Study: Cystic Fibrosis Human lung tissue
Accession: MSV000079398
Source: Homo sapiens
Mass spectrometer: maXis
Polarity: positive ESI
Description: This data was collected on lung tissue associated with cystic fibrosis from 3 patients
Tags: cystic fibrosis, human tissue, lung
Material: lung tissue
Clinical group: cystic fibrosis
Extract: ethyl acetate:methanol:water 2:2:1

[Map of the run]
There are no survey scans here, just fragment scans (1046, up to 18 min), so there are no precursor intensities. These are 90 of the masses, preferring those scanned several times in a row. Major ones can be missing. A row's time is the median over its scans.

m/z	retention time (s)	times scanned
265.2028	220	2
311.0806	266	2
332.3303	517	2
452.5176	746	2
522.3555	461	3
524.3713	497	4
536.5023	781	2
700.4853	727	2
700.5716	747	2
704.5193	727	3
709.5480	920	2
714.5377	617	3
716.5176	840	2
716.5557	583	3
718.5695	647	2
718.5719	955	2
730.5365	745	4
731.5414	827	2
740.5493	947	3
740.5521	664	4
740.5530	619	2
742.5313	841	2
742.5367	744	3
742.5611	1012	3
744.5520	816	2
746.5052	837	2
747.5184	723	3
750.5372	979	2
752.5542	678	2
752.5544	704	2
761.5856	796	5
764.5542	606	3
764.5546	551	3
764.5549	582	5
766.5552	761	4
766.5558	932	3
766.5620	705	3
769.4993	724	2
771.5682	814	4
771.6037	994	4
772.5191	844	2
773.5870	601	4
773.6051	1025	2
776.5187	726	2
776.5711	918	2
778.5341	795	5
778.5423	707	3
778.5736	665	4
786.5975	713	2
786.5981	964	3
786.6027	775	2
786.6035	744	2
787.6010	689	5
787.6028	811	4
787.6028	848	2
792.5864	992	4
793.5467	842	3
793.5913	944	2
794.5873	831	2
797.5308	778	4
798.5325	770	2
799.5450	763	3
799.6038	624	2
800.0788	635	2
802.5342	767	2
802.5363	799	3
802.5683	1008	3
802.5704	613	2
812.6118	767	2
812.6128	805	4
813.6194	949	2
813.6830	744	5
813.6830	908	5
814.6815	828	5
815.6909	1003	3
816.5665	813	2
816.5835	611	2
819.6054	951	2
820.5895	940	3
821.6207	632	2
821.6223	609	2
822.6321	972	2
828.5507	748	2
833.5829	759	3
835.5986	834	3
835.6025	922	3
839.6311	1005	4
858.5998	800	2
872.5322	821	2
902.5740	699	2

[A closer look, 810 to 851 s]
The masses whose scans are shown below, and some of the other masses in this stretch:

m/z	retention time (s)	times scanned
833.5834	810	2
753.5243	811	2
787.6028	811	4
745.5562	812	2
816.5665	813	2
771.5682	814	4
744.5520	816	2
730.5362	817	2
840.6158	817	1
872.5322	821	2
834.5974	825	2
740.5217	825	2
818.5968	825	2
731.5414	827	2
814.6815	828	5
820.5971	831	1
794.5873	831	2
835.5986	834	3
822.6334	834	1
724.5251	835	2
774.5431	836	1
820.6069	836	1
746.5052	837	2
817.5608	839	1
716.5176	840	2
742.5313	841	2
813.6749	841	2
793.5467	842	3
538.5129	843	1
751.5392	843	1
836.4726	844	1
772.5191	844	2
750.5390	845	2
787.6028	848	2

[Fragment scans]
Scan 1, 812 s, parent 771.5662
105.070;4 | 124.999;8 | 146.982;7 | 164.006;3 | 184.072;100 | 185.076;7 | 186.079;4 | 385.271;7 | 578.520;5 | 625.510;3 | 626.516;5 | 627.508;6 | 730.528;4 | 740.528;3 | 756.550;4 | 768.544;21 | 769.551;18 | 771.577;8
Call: Probably PC 34:4, C42H76NO8P, as [M+NH4]+. This scan alone may not settle the call.

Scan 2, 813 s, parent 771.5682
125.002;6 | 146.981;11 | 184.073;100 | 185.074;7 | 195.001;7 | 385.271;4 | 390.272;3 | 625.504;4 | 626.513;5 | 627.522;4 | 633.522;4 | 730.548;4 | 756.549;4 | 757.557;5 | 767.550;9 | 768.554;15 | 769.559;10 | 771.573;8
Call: Ion C42H80N2O8P+, likely [M+NH4]+ of C42H76NO8P; structure open.
Peak assignments: 625.504 C36H70N2O4P+ loss of C6H10O4

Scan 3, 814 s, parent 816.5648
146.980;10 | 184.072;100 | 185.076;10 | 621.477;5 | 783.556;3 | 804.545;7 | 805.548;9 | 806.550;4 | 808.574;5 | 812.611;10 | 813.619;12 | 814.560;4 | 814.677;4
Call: Tentatively the lipid PC 36:3;O2 (C44H82NO10P, [M+H]+).

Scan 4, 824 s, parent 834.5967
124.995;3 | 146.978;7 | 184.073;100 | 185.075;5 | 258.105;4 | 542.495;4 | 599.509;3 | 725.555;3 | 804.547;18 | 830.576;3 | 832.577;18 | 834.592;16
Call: Ion C48H85NO8P+, likely [M+H]+ of C48H84NO8P; structure open. Class: Glycerophospholipids.
Peak assignments: 804.547 C46H79NO8P+ loss of C2H6; 834.592 precursor

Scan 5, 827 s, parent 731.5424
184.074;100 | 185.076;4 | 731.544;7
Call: Probably PC 32:2, C40H76NO8P, as [M+H]+. The selected precursor is its M+1 isotope peak.

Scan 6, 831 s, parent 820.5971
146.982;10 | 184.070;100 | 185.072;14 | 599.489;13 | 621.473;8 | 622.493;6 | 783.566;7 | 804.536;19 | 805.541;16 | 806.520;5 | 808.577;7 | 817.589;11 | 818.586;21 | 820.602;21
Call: Tentative composition C44H87NO10P+.

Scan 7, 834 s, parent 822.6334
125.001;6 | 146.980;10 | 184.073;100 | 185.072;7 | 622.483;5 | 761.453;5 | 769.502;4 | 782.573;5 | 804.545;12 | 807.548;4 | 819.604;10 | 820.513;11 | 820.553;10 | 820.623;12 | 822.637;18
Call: Ion C48H89NO7P+, likely [M+H]+ of C48H88NO7P; structure open.
Peak assignments: 622.483 C33H69NO7P+; 822.637 precursor

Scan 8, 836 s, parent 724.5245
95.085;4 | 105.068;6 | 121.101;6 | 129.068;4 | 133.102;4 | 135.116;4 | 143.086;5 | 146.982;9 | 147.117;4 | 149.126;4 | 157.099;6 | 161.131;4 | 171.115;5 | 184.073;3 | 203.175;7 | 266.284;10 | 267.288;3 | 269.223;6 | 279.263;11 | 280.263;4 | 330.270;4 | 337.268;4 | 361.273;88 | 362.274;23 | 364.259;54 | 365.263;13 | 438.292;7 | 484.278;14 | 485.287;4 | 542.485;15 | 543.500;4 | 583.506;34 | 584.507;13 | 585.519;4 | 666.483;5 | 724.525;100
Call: Lipid PE O-36:5 (C41H74NO7P, [M+H]+); chains and positions are not fixed.
Peak assignments: 95.085 C7H11+; 121.101 C9H13+; 129.068 C10H9+; 133.102 C10H13+; 135.116 C10H15+; 143.086 C11H11+; 147.117 C11H15+; 161.131 C12H17+; 171.115 C13H15+; 266.284 C18H36N+; 269.223 C20H29+; 280.263 C18H34NO+; 361.273 C23H37O3+; 484.278 C25H43NO6P+; 583.506 C39H67O3+ loss of C2H8NO4P; 666.483 C38H69NO6P+ loss of C3H6O; 724.525 precursor

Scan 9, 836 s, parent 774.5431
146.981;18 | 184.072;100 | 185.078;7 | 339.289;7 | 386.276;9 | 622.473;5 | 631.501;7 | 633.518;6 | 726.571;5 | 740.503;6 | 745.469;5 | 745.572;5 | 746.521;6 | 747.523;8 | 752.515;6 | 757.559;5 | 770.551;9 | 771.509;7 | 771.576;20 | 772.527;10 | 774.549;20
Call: Tentative composition C45H77NO7P+. This scan alone may not settle the call.
Peak assignments: 339.289 C21H39O3+; 740.503 C44H71NO6P+; 774.549 precursor

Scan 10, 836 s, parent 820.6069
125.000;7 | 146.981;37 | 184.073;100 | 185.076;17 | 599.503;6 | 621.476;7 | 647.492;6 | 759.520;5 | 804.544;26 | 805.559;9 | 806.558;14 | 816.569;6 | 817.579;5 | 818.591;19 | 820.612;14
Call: Tentative composition C44H87NO10P+.

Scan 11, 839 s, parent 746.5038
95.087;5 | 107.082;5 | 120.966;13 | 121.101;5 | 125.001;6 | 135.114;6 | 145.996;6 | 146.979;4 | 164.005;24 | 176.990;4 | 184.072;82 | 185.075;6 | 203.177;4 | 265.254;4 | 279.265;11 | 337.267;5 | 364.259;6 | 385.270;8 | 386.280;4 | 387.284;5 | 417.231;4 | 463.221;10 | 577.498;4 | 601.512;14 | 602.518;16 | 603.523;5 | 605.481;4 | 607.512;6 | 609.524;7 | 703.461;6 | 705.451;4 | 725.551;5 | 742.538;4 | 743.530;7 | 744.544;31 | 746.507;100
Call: Elutes with scan 8, and together they fit one molecule, C41H74NO7P, as [M+H]+ there and [M+Na]+ here. The ion is then C41H74NNaO7P+.
Peak assignments: 121.101 C9H13+; 265.254 C18H33O+; 387.284 C23H40NaO3+; 463.221 C23H37NaO6P+; 609.524 C39H70NaO3+ loss of C2H4NO4P; 703.461 C39H69NaO7P+ loss of C2H5N; 746.507 precursor

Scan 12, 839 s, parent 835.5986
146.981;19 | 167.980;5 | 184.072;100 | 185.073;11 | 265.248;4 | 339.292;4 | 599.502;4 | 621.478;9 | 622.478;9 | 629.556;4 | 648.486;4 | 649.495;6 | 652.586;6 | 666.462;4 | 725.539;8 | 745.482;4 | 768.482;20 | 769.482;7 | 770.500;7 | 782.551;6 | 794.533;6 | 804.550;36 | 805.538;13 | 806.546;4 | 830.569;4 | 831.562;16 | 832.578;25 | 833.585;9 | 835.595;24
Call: Tentative composition C47H84N2O8P+.
Peak assignments: 652.586 C40H78NO5+ loss of C7H6NO3P; 782.551 C47H77NO6P+ loss of 2 H2O + NH3; 804.550 C46H79NO8P+ loss of CH5N; 835.595 precursor

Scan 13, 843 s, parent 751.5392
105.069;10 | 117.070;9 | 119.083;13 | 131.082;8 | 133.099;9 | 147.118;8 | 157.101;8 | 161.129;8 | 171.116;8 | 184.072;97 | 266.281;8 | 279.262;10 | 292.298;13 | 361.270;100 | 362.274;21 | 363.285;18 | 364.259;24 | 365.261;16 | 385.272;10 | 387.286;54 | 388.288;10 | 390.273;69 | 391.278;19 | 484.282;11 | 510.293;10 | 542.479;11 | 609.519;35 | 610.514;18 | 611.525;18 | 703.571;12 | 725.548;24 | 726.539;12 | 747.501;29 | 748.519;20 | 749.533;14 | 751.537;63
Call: Tentative composition C43H77NO7P+. The selected precursor is its M+1 isotope peak.

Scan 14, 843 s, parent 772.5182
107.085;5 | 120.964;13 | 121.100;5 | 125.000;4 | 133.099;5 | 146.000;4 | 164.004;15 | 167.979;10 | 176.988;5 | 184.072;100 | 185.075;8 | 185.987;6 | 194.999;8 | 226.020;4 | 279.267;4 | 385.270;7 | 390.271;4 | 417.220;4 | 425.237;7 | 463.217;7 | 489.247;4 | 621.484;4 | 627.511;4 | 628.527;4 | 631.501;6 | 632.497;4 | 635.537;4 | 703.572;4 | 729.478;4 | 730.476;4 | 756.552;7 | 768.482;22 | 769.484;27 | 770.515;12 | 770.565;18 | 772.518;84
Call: The ion is C43H76NNaO7P+. Class: Glycerophospholipids. Another ion of the same compound would help confirm this.
Peak assignments: 107.085 C8H11+; 121.100 C9H13+; 146.000 C4H5NO3P+; 390.271 C18H42NNaO4P+; 730.476 C40H70NNaO7P+ loss of C3H6; 772.518 precursor

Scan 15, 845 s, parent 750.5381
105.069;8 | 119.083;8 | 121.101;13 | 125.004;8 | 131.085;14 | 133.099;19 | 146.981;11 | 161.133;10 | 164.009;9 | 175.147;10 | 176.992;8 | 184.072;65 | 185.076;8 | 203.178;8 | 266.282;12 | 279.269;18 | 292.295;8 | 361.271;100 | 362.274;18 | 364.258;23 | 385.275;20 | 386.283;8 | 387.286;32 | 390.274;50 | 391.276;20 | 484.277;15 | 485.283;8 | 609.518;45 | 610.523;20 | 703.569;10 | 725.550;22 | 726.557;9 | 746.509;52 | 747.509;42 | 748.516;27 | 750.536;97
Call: The ion is C43H77NO7P+.
Peak assignments: 105.069 C8H9+; 121.101 C9H13+; 131.085 C10H11+; 161.133 C12H17+; 175.147 C13H19+; 203.178 C15H23+; 266.282 C18H36N+; 279.269 C19H35O+; 361.271 C23H37O3+; 364.258 C18H39NO4P+; 387.286 C25H39O3+; 390.274 C20H41NO4P+; 484.277 C25H43NO6P+; 750.536 precursor

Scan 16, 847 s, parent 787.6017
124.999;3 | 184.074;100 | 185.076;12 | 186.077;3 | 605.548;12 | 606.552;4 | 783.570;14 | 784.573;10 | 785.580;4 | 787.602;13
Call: The ion is C44H85NO8P+. The selected precursor is its M+1 isotope peak.

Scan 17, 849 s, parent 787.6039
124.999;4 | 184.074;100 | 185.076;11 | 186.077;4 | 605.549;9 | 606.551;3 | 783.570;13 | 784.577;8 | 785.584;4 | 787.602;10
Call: The ion is C44H85NO8P+. The selected precursor is its M+1 isotope peak.

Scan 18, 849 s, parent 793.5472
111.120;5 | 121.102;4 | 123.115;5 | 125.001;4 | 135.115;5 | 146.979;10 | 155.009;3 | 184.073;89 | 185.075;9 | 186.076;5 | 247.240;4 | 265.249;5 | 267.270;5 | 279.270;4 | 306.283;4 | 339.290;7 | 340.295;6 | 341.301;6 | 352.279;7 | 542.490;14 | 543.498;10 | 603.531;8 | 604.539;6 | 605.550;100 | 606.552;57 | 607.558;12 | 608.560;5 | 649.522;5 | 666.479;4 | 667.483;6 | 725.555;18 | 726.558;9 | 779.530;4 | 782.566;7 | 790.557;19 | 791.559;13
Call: Tentative composition C44H78N2O8P+. Another ion of the same compound would help confirm this.
Peak assignments: 135.115 C10H15+; 247.240 C18H31+; 341.301 C21H41O3+; 542.490 C36H64NO2+; 779.530 C43H76N2O8P+ loss of CH2

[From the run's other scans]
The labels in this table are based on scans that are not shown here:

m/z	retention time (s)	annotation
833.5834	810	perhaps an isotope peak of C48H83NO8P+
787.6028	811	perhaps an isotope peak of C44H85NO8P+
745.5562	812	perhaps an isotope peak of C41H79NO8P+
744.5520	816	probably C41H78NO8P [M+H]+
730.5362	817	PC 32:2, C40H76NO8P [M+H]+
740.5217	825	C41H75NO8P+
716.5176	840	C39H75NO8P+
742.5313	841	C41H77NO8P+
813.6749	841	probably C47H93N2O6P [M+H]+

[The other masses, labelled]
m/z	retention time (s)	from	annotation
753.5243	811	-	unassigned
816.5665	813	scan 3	tentatively PC 36:3;O2, C44H82NO10P [M+H]+
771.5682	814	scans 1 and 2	likely PC 34:4, C42H76NO8P [M+NH4]+
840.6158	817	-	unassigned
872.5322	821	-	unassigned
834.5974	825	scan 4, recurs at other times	probably C48H84NO8P [M+H]+ (perhaps background, or a peak's tail)
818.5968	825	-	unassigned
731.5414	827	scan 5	perhaps an isotope peak of C40H77NO8P+
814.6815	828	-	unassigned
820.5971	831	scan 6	tentatively C44H87NO10P+
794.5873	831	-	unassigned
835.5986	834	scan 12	tentatively C47H84N2O8P+
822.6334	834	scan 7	probably C48H88NO7P [M+H]+
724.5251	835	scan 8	PE O-36:5, C41H74NO7P [M+H]+
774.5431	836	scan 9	tentatively C45H77NO7P+
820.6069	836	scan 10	tentatively C44H87NO10P+
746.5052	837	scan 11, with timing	probably [M+Na]+ of the molecule that gives 724.5251 (PE O-36:5)
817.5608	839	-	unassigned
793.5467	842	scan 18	tentatively C44H78N2O8P+
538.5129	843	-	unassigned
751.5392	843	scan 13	perhaps an isotope peak of C43H77NO7P+
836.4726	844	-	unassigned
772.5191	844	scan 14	probably C43H76NNaO7P+
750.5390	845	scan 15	C43H77NO7P+
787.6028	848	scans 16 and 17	perhaps an isotope peak of C44H85NO8P+

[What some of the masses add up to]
- At 835 s, 2 masses probably come from one molecule, PE O-36:5 (C41H74NO7P): 724.5251 [M+H]+ and 746.5052 [M+Na]+.